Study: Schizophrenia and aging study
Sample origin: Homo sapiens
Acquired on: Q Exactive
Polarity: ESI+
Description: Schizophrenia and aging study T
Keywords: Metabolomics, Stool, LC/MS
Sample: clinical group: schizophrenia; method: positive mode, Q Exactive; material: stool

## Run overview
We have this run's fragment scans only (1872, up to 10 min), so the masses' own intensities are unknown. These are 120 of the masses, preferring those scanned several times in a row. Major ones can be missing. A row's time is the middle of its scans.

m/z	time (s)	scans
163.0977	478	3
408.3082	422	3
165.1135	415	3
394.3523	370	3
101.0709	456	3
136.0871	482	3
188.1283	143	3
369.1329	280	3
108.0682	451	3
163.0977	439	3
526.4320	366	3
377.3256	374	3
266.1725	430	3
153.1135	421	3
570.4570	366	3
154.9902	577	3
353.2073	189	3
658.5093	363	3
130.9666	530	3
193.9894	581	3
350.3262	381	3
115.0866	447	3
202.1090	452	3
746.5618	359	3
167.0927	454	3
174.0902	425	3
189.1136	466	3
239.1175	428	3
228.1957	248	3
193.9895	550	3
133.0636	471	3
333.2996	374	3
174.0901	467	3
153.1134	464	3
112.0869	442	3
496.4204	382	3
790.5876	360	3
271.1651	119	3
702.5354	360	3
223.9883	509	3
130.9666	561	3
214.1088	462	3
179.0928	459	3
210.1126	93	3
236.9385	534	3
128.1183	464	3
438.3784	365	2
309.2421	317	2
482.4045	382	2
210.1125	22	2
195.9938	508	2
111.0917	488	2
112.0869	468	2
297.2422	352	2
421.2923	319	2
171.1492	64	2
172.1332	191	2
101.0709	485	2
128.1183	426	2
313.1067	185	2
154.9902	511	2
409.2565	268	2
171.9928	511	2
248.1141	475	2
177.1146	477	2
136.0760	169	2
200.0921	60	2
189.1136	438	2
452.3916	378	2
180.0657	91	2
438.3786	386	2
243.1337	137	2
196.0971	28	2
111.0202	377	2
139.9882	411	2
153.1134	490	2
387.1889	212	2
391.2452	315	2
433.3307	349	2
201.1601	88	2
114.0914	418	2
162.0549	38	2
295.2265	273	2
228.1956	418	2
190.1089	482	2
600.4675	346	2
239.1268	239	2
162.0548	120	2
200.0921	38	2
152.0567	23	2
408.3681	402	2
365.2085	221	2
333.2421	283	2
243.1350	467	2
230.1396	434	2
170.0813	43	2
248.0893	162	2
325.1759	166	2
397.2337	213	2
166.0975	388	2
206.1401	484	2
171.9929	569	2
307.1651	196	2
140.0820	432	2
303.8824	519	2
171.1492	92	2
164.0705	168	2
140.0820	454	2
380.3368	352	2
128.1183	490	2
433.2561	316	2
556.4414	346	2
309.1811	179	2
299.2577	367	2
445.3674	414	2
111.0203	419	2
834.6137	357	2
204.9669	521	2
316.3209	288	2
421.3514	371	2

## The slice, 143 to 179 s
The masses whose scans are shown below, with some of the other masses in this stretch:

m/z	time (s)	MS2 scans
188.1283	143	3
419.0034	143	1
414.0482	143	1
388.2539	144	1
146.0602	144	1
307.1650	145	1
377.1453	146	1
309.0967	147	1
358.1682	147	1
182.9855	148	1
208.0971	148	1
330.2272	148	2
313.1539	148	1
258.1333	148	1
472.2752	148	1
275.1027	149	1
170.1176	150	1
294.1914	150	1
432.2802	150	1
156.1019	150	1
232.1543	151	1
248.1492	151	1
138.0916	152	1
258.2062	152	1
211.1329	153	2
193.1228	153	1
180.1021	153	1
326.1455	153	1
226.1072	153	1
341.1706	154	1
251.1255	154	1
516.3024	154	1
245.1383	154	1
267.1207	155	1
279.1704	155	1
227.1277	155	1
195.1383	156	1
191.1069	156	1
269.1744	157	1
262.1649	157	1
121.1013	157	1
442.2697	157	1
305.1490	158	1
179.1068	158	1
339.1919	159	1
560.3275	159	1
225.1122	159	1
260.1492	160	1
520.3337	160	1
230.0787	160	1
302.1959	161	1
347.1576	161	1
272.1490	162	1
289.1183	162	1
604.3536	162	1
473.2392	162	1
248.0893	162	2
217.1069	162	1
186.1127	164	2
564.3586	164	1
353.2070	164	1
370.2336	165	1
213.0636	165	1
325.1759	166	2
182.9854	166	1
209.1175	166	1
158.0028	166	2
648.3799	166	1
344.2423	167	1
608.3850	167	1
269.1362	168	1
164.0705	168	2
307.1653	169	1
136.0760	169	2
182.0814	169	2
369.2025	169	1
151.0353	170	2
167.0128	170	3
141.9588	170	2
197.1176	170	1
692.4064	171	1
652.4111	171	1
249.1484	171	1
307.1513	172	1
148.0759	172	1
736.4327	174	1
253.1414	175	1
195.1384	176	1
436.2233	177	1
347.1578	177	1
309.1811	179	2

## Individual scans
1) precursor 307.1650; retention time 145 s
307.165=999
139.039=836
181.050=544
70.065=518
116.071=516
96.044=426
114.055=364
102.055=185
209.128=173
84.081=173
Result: Composition C16H23N2O4+; not identified further.
Peak formulas, by exact mass: m/z 70.065 C4H8N+; m/z 84.081 C5H10N+; m/z 96.044 C5H6NO+; m/z 102.055 C4H8NO2+; m/z 114.055 C5H8NO2+; m/z 116.071 C5H10NO2+; m/z 139.039 C7H7O3+; m/z 181.050 C9H9O4+; m/z 209.128 C11H17N2O2+ loss of C5H6O2; m/z 307.165 precursor

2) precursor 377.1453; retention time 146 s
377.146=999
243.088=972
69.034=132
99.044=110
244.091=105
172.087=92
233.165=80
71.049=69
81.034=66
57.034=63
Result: Tentative: Riboflavin (C17H20N4O6, [M+H]+), C(C(O)C(O)C(O)CO)n1c2nc(=O)[nH]c(=O)c-2nc2cc(C)c(C)cc21, or a close isomer.
Peak formulas, by exact mass: m/z 57.034 C3H5O+; m/z 69.034 C4H5O+; m/z 71.049 C4H7O+; m/z 81.034 C5H5O+; m/z 99.044 C5H7O2+; m/z 172.087 C10H10N3+; m/z 243.088 C12H11N4O2+; m/z 377.146 precursor

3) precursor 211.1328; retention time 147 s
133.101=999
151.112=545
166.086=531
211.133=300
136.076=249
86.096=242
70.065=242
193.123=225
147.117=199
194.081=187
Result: Neutral losses: H2O to 193.123, C2H4O2 to 151.112, CH2O2 + H2O to 147.117. Low-mass fragments fit 151.112 C10H15O+, 147.117 C11H15+, 136.076 C8H10NO+, 133.101 C10H13+, 86.096 C5H12N+. Commonly read as 136.076 (tyrosine immonium), 86.096 (leucine or isoleucine immonium), though other structures fit.

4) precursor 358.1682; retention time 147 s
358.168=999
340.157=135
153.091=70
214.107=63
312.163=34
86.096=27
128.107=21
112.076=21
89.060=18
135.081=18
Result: Precursor ion composition C17H28NO5S+; no structure assigned.
Peak formulas, by exact mass: m/z 86.096 C5H12N+; m/z 112.076 C6H10NO+; m/z 128.107 C7H14NO+; m/z 135.081 C9H11O+; m/z 153.091 C9H13O2+; m/z 214.107 C10H16NO4+; m/z 312.163 C16H26NO3S+ loss of CH2O2; m/z 340.157 C17H26NO4S+ loss of H2O; m/z 358.168 precursor

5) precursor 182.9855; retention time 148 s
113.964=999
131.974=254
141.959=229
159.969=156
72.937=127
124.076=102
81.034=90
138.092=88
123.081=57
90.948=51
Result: Likely inorganic or metal-containing ion.

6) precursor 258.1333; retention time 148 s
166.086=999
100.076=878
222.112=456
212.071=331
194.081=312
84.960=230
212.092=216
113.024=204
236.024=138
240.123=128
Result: Ion C12H20NO5+, likely [M+H]+ of C12H19NO5; structure open.
Peak formulas, by exact mass: m/z 100.076 C5H10NO+; m/z 113.024 C5H5O3+; m/z 166.086 C9H12NO2+ loss of C3H8O3; m/z 194.081 C10H12NO3+; m/z 212.092 C10H14NO4+ loss of C2H6O; m/z 222.112 C12H16NO3+ loss of 2 H2O; m/z 240.123 C12H18NO4+ loss of H2O

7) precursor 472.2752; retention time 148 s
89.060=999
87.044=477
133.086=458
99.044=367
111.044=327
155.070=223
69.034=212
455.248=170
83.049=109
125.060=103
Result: Ion C20H42NO11+, likely [M+NH4]+ of C20H38O11; structure open.
Candidates for C20H38O11 [M+NH4]+, with the chance of each: OCCOCCOCCOCCOC1COC2C(OCCOCCOCCO)COC12 (in silico) 12%; OCCOCCOCCOCCOC=COC=COCCOCCOCCOCCO (in silico) 3%; something else 85%
Peak formulas, by exact mass: m/z 69.034 C4H5O+; m/z 83.049 C5H7O+; m/z 87.044 C4H7O2+; m/z 89.060 C4H9O2+; m/z 99.044 C5H7O2+; m/z 111.044 C6H7O2+; m/z 125.060 C7H9O2+; m/z 133.086 C6H13O3+; m/z 155.070 C8H11O3+; m/z 455.248 C20H39O11+ loss of NH3

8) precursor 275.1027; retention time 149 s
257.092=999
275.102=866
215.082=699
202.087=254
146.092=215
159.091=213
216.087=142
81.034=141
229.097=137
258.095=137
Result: Ion C14H15N2O4+, likely [M+H]+ of C14H14N2O4; structure open.
Peak formulas, by exact mass: m/z 81.034 C5H5O+; m/z 159.091 C10H11N2+; m/z 202.087 C12H12NO2+ loss of C2H3NO2; m/z 215.082 C12H11N2O2+ loss of C2H4O2; m/z 229.097 C13H13N2O2+ loss of CH2O2; m/z 257.092 C14H13N2O3+ loss of H2O; m/z 275.102 precursor

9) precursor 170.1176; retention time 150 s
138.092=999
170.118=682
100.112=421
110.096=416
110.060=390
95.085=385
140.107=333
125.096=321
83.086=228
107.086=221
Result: Composition C9H16NO2+; not identified further. May be an in-source fragment.
Peak formulas, by exact mass: m/z 83.086 C6H11+ loss of C3H5NO2; m/z 95.085 C7H11+ loss of C2H5NO2; m/z 100.112 C6H14N+ loss of C3H2O2; m/z 107.086 C8H11+ loss of CH5NO2; m/z 110.060 C6H8NO+ loss of C3H8O; m/z 110.096 C7H12N+ loss of C2H4O2; m/z 125.096 C8H13O+ loss of CH3NO; m/z 138.092 C8H12NO+ loss of CH4O; m/z 140.107 C8H14NO+ loss of CH2O; m/z 170.118 precursor

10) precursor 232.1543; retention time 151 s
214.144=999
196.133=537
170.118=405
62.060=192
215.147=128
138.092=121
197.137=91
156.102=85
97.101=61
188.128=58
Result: Composition C11H22NO4+; not identified further.
Peak formulas, by exact mass: m/z 62.060 C2H8NO+; m/z 97.101 C7H13+; m/z 138.092 C8H12NO+; m/z 156.102 C8H14NO2+ loss of C3H8O2; m/z 170.118 C9H16NO2+ loss of C2H6O2; m/z 188.128 C9H18NO3+ loss of C2H4O; m/z 196.133 C11H18NO2+ loss of 2 H2O; m/z 214.144 C11H20NO3+ loss of H2O

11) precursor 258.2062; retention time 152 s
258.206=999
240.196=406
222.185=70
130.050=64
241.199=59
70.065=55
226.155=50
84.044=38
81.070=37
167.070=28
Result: Ion C14H28NO3+, likely [M+H]+ of C14H27NO3; structure open.
Candidates for C14H27NO3 [M+H]+, with the chance of each: CC1NC(CCCCCCCC(=O)O)CCC1O 7%; CCCCCC(O)C=CCNC(C(=O)O)C(C)C 4%; something else 89%
Peak formulas, by exact mass: m/z 70.065 C4H8N+; m/z 81.070 C6H9+; m/z 84.044 C4H6NO+; m/z 130.050 C5H8NO3+; m/z 222.185 C14H24NO+ loss of 2 H2O; m/z 240.196 C14H26NO2+ loss of H2O; m/z 258.206 precursor

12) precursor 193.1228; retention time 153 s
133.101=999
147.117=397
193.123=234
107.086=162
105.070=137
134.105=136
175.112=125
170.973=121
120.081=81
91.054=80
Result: Composition C12H17O2+; not identified further.
Candidates for C12H16O2 [M+H]+, with the chance of each: CC(=O)OC1CC2CC1C1CC=CC21 21%; C=C(C)C1C=CC2(C)OC(=O)CC2C1 6%; something else 73%
Peak formulas, by exact mass: m/z 91.054 C7H7+; m/z 105.070 C8H9+ loss of C4H8O2; m/z 107.086 C8H11+ loss of C4H6O2; m/z 133.101 C10H13+ loss of C2H4O2; m/z 147.117 C11H15+ loss of CH2O2; m/z 175.112 C12H15O+ loss of H2O; m/z 193.123 precursor

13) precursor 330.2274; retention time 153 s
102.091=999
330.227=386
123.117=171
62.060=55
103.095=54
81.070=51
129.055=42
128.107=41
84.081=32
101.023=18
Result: Ion C17H32NO5+, likely [M+H]+ of C17H31NO5; structure open.
Candidates for C17H31NO5 [M+H]+, with the chance of each: CCOC(=O)CCC(=O)OC1CC(C)(C)N(CCO)C(C)(C)C1 (in silico) 20%; CCOC(=O)CCC(=O)OC(C)N1C(C)(C)CC(O)CC1(C)C 3%; something else 77%
Peak formulas, by exact mass: m/z 62.060 C2H8NO+; m/z 81.070 C6H9+; m/z 102.091 C5H12NO+; m/z 123.117 C9H15+; m/z 128.107 C7H14NO+; m/z 129.055 C6H9O3+; m/z 330.227 precursor

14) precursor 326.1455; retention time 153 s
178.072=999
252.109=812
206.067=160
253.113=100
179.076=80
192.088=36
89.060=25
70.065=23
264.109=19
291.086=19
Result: No annotation.

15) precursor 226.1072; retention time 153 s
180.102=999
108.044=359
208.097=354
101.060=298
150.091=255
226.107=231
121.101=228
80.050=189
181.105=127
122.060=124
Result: Ion C11H16NO4+, likely [M+H]+ of C11H15NO4; structure open.
Candidates for C11H15NO4 [M+H]+, with the chance of each: 5-[2-formyl-5-(hydroxymethyl)pyrrol-1-yl]pentanoic acid, O=Cc1ccc(CO)n1CCCCC(=O)O (in silico) 11%; something else 89%
Peak formulas, by exact mass: m/z 80.050 C5H6N+; m/z 101.060 C5H9O2+; m/z 108.044 C6H6NO+; m/z 121.101 C9H13+; m/z 122.060 C7H8NO+; m/z 150.091 C9H12NO+ loss of C2H4O3; m/z 180.102 C10H14NO2+ loss of CH2O2; m/z 208.097 C11H14NO3+ loss of H2O; m/z 226.107 precursor

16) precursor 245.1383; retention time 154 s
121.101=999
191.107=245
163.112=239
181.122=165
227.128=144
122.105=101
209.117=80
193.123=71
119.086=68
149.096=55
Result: Ion C12H21O5+, likely [M+H]+ of C12H20O5; structure open.
Peak formulas, by exact mass: m/z 119.086 C9H11+; m/z 121.101 C9H13+; m/z 149.096 C10H13O+; m/z 163.112 C11H15O+; m/z 181.122 C11H17O2+ loss of CH2O2 + H2O; m/z 191.107 C12H15O2+ loss of 3 H2O; m/z 209.117 C12H17O3+ loss of 2 H2O; m/z 227.128 C12H19O4+ loss of H2O

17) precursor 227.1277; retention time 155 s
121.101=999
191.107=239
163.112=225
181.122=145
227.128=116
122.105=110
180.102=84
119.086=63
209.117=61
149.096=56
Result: Comes out with scan 16, and together they fit one molecule, C12H20O5, as [M+H]+ there and [M+H-H2O]+ here. The ion is then C12H19O4+.
Peak formulas, by exact mass: m/z 119.086 C9H11+; m/z 121.101 C9H13+; m/z 149.096 C10H13O+ loss of C2H6O3; m/z 163.112 C11H15O+ loss of CH2O2 + H2O; m/z 181.122 C11H17O2+ loss of CH2O2; m/z 191.107 C12H15O2+ loss of 2 H2O; m/z 209.117 C12H17O3+ loss of H2O; m/z 227.128 precursor

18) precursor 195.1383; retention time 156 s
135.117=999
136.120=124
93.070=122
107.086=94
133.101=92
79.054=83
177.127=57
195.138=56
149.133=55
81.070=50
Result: Composition C12H19O2+; not identified further.
Peak formulas, by exact mass: m/z 79.054 C6H7+; m/z 81.070 C6H9+; m/z 93.070 C7H9+; m/z 107.086 C8H11+ loss of C4H8O2; m/z 133.101 C10H13+ loss of C2H6O2; m/z 135.117 C10H15+ loss of C2H4O2; m/z 149.133 C11H17+ loss of CH2O2; m/z 177.127 C12H17O+ loss of H2O; m/z 195.138 precursor

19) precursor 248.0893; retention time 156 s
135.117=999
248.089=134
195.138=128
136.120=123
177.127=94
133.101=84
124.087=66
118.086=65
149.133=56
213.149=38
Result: Composition C11H15NNaO4+; not identified further. This ion alone may not settle the call.
Peak formulas, by exact mass: m/z 118.086 C5H12NO2+; m/z 133.101 C10H13+; m/z 135.117 C10H15+; m/z 248.089 precursor

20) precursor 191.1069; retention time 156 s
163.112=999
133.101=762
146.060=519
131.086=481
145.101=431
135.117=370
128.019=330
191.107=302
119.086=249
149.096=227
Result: Composition C12H15O2+; not identified further.
Peak formulas, by exact mass: m/z 119.086 C9H11+ loss of C3H4O2; m/z 131.086 C10H11+ loss of C2H4O2; m/z 133.101 C10H13+ loss of C2H2O2; m/z 135.117 C10H15+ loss of C2O2; m/z 145.101 C11H13+ loss of CH2O2; m/z 149.096 C10H13O+ loss of C2H2O; m/z 163.112 C11H15O+ loss of CO; m/z 191.107 precursor

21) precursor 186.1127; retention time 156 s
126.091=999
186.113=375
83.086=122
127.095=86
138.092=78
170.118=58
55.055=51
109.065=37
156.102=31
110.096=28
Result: Composition C9H16NO3+; not identified further.
Peak formulas, by exact mass: m/z 55.055 C4H7+; m/z 83.086 C6H11+; m/z 126.091 C7H12NO+ loss of C2H4O2; m/z 138.092 C8H12NO+ loss of CH4O2; m/z 186.113 precursor

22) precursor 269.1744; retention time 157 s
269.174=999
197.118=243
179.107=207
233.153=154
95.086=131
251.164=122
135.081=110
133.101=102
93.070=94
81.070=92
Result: Level 4: C15H25O4+.
Peak formulas, by exact mass: m/z 81.070 C6H9+; m/z 93.070 C7H9+; m/z 95.086 C7H11+; m/z 133.101 C10H13+; m/z 135.081 C9H11O+; m/z 179.107 C11H15O2+ loss of C4H10O2; m/z 197.118 C11H17O3+ loss of C4H8O; m/z 233.153 C15H21O2+ loss of 2 H2O; m/z 251.164 C15H23O3+ loss of H2O; m/z 269.174 precursor

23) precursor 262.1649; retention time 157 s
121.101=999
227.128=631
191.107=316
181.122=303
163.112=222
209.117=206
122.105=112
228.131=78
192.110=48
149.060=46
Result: Elutes with scan 16, and together they fit one molecule, C12H20O5, as [M+H]+ there and [M+NH4]+ here. The ion is then C12H24NO5+.
Peak formulas, by exact mass: m/z 121.101 C9H13+; m/z 149.060 C9H9O2+; m/z 163.112 C11H15O+; m/z 181.122 C11H17O2+; m/z 191.107 C12H15O2+; m/z 209.117 C12H17O3+ loss of 2 H2O + NH3; m/z 227.128 C12H19O4+ loss of H2O + NH3

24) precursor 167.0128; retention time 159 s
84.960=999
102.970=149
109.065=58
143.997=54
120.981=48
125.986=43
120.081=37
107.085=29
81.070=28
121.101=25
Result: Likely inorganic or metal-containing ion.

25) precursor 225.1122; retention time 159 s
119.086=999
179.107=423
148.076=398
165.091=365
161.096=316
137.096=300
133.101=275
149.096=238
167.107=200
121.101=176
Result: Composition C12H17O4+; not identified further.
Peak formulas, by exact mass: m/z 119.086 C9H11+; m/z 121.101 C9H13+; m/z 133.101 C10H13+ loss of C2H4O4; m/z 137.096 C9H13O+ loss of C3H4O3; m/z 149.096 C10H13O+ loss of C2H4O3; m/z 161.096 C11H13O+ loss of CH2O2 + H2O; m/z 165.091 C10H13O2+ loss of C2H4O2; m/z 167.107 C10H15O2+ loss of C2H2O2; m/z 179.107 C11H15O2+ loss of CH2O2

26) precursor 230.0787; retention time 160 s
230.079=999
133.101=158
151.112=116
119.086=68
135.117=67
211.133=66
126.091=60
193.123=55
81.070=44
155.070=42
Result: Composition C11H13NNaO3+; not identified further. This ion alone may not settle the call.
Peak formulas, by exact mass: m/z 81.070 C6H9+; m/z 119.086 C9H11+; m/z 126.091 C7H12NO+; m/z 133.101 C10H13+ loss of CNNaO3; m/z 155.070 C8H11O3+ loss of C3H2NNa; m/z 230.079 precursor

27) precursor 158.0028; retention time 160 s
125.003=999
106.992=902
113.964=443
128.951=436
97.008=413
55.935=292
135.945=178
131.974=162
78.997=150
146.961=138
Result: Not annotated.

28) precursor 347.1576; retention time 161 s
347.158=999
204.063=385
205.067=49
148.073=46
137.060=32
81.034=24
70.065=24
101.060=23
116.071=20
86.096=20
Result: Tentative composition C16H24N2NaO5+. A better scan would help confirm this.
Peak formulas, by exact mass: m/z 70.065 C4H8N+; m/z 81.034 C5H5O+; m/z 86.096 C5H12N+; m/z 101.060 C5H9O2+; m/z 116.071 C5H10NO2+; m/z 137.060 C8H9O2+; m/z 148.073 C7H11NNaO+; m/z 204.063 C9H11NNaO3+; m/z 347.158 precursor

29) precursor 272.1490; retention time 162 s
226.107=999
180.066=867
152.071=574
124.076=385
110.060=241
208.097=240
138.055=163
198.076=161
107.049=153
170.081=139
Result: Ion C13H22NO5+, likely [M+H]+ of C13H21NO5; structure open.
Peak formulas, by exact mass: m/z 107.049 C7H7O+; m/z 110.060 C6H8NO+; m/z 124.076 C7H10NO+; m/z 138.055 C7H8NO2+; m/z 152.071 C8H10NO2+; m/z 170.081 C8H12NO3+; m/z 198.076 C9H12NO4+ loss of C4H10O; m/z 208.097 C11H14NO3+; m/z 226.107 C11H16NO4+ loss of C2H6O

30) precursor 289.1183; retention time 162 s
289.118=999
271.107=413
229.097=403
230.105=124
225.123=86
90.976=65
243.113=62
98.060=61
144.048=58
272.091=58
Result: Composition C15H17N2O4+; not identified further.
Peak formulas, by exact mass: m/z 98.060 C5H8NO+; m/z 229.097 C13H13N2O2+ loss of C2H4O2; m/z 230.105 C13H14N2O2+•; m/z 243.113 C14H15N2O2+ loss of CH2O2; m/z 271.107 C15H15N2O3+ loss of H2O; m/z 272.091 C15H14NO4+ loss of NH3; m/z 289.118 precursor

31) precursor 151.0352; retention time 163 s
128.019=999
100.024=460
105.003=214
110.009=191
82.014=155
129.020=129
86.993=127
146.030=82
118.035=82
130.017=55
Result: Likely magnesium adduct ion: MgC5H7N2O2+.

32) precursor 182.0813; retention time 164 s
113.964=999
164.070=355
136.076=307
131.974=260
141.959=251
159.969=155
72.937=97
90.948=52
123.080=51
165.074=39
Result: Tentative composition C9H12NO3+. Some main peaks are unassigned, so the spectrum may be mixed.

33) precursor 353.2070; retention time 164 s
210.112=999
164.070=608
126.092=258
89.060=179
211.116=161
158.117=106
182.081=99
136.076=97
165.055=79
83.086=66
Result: Ranked ion formulas (unconfirmed): C18H29N2O5+, score 0.61. The first would be C18H28N2O5 as [M+H]+. Assuming C18H29N2O5+: fragments: 210.112 C11H16NO3+, 182.081 C9H12NO3+, 165.055 C9H9O3+, 164.070 C9H10NO2+, 158.117 C8H16NO2+, 136.076 C8H10NO+, 126.092 C7H12NO+, 83.086 C6H11+.

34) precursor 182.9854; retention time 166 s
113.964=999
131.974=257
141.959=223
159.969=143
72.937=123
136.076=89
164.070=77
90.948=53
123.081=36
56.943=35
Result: Likely inorganic or metal-containing ion.

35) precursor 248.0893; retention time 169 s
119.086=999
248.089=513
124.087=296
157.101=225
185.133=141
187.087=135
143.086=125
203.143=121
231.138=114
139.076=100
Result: Tentative composition C11H15NNaO4+. This ion alone may not settle the call.

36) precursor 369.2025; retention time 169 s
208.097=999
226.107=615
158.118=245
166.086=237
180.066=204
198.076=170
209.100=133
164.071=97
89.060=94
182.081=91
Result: Low-mass fragments fit 166.086 C9H12NO2+, 158.118 C8H16NO2+, 89.060 C4H9O2+. Ranked ion formulas (unconfirmed): C18H29N2O6+, score 0.11.

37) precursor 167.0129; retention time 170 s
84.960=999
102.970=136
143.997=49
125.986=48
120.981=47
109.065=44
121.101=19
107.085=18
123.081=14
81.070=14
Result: Likely inorganic or metal-containing ion.

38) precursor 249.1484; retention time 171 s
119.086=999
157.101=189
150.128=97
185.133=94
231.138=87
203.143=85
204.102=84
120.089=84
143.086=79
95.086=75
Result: Composition C15H21O3+; not identified further.
Peak formulas, by exact mass: m/z 95.086 C7H11+; m/z 119.086 C9H11+; m/z 143.086 C11H11+; m/z 157.101 C12H13+ loss of C3H8O3; m/z 185.133 C14H17+ loss of CH2O2 + H2O; m/z 203.143 C14H19O+ loss of CH2O2; m/z 231.138 C15H19O2+ loss of H2O

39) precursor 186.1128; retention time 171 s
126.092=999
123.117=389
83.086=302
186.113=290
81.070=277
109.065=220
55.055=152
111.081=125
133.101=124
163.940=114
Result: Tentative composition C9H16NO3+.
Candidates for C9H15NO3 [M+H]+, with the chance of each: (3,3-diethyl-4-oxoazetidin-2-yl) acetate, CCC1(CC)C(=O)NC1OC(C)=O 14%; something else 86%
Peak formulas, by exact mass: m/z 55.055 C4H7+; m/z 81.070 C6H9+; m/z 83.086 C6H11+; m/z 109.065 C7H9O+ loss of C2H7NO2; m/z 111.081 C7H11O+ loss of C2H5NO2; m/z 126.092 C7H12NO+ loss of C2H4O2; m/z 186.113 precursor

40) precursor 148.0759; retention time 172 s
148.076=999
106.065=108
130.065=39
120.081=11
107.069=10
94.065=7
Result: Ion C9H10NO+, likely [M+H]+ of C9H9NO; structure open.
Candidates for C9H9NO [M+H]+, with the chance of each: O=C1CCc2ccccc2N1 49%; something else 51%
Peak formulas, by exact mass: m/z 94.065 C6H8N+ loss of C3H2O; m/z 106.065 C7H8N+ loss of C2H2O; m/z 120.081 C8H10N+ loss of CO; m/z 130.065 C9H8N+ loss of H2O; m/z 148.076 precursor

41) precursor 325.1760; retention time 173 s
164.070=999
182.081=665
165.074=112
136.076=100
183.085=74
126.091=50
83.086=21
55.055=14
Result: Tentative composition C16H25N2O5+. This spectrum alone may not be enough to confirm it.
Peak formulas, by exact mass: m/z 126.091 C7H12NO+; m/z 136.076 C8H10NO+; m/z 164.070 C9H10NO2+; m/z 182.081 C9H12NO3+

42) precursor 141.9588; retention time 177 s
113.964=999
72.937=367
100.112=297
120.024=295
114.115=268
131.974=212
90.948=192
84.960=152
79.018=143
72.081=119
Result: Likely iron adduct ion: FeC3H4NO2+.

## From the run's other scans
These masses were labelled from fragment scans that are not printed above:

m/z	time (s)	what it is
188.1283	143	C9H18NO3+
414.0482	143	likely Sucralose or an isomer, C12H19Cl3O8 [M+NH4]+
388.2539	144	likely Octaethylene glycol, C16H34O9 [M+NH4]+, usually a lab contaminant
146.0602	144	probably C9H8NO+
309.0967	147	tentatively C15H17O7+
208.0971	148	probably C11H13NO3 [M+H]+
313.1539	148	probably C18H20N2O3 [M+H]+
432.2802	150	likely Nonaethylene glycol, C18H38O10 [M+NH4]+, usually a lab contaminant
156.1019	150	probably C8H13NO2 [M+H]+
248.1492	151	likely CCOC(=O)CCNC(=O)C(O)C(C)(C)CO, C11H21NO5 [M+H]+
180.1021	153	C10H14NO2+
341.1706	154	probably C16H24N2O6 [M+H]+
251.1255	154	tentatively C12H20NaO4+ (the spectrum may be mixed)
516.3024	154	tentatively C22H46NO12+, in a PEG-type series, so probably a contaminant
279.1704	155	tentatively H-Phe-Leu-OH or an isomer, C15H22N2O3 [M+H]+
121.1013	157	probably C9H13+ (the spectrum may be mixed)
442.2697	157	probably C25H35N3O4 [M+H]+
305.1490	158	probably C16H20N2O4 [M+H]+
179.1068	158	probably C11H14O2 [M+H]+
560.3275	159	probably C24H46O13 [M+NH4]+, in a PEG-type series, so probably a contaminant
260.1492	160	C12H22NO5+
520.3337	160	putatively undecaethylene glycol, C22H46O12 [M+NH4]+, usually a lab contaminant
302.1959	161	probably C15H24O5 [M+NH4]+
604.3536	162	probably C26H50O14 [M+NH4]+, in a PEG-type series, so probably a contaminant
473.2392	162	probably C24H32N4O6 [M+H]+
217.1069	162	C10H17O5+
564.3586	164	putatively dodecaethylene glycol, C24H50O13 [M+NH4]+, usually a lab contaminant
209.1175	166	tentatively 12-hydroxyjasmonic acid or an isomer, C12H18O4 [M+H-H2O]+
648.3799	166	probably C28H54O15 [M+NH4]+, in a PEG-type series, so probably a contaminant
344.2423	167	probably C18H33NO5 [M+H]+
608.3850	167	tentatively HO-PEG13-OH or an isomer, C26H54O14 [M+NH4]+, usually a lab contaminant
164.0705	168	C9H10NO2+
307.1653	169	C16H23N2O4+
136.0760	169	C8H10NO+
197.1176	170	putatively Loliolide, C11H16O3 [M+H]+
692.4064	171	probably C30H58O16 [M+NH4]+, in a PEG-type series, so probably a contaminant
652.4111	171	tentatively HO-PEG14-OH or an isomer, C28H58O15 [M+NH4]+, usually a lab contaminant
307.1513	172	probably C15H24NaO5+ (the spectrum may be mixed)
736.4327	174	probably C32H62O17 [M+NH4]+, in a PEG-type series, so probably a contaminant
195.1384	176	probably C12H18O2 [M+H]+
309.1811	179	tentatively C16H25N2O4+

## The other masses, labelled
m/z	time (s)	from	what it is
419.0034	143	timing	probably [M+Na]+ of the molecule that gives 414.0482 (likely Sucralose or an isomer)
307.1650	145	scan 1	C16H23N2O4+
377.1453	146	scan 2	tentatively Riboflavin or an isomer, C17H20N4O6 [M+H]+
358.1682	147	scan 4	C17H28NO5S+
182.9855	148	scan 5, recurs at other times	probably an inorganic or metal-containing ion (perhaps background, or a peak's tail)
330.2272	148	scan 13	probably C17H31NO5 [M+H]+
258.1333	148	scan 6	probably C12H19NO5 [M+H]+
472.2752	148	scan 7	probably C20H38O11 [M+NH4]+, in a PEG-type series, so probably a contaminant
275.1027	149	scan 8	probably C14H14N2O4 [M+H]+
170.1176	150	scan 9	C9H16NO2+
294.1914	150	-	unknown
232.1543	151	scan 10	C11H22NO4+
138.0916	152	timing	probably [M+H-H2O]+ of the molecule that gives 156.1019 (C8H13NO2)
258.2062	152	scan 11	probably C14H27NO3 [M+H]+
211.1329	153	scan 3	unknown
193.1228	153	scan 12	C12H17O2+
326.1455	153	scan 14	unknown
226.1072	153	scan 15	probably C11H15NO4 [M+H]+
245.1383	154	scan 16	probably C12H20O5 [M+H]+
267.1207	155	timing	probably [M+Na]+ of the molecule that gives 245.1383 (C12H20O5)
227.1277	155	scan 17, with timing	probably [M+H-H2O]+ of the molecule that gives 245.1383 (C12H20O5)
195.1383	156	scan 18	C12H19O2+
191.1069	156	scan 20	C12H15O2+
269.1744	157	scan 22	C15H25O4+
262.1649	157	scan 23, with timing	probably [M+NH4]+ of the molecule that gives 245.1383 (C12H20O5)
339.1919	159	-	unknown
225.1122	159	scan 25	C12H17O4+
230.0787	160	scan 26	probably C11H13NNaO3+
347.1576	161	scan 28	tentatively C16H24N2NaO5+
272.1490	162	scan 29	probably C13H21NO5 [M+H]+
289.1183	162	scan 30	C15H17N2O4+
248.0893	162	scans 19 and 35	probably C11H15NNaO4+
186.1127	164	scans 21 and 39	C9H16NO3+
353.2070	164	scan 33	unknown
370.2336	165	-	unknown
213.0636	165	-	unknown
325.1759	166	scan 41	tentatively C16H25N2O5+
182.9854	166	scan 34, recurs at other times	probably an inorganic or metal-containing ion (perhaps background, or a peak's tail)
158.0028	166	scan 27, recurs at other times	unknown (perhaps background, or a peak's tail)
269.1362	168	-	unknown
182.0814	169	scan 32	tentatively C9H12NO3+ (the spectrum may be mixed)
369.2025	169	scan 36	unknown
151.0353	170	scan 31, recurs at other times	probably a magnesium adduct ion (perhaps background, or a peak's tail)
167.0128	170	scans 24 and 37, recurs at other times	probably an inorganic or metal-containing ion (perhaps background, or a peak's tail)
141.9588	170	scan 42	probably an iron adduct ion
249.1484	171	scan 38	C15H21O3+
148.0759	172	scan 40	probably C9H9NO [M+H]+
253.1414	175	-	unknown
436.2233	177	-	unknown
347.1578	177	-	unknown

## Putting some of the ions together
- At 143 s, 2 masses probably come from one molecule, likely Sucralose or an isomer (C12H19Cl3O8): 414.0482 [M+NH4]+ and 419.0034 [M+Na]+.
- At 150 s, 2 masses probably come from one molecule, C8H13NO2: 156.1019 [M+H]+ and 138.0916 [M+H-H2O]+.
- At 154 s, 4 masses probably come from one molecule, C12H20O5: 245.1383 [M+H]+, 267.1207 [M+Na]+, 262.1649 [M+NH4]+ and 227.1277 [M+H-H2O]+.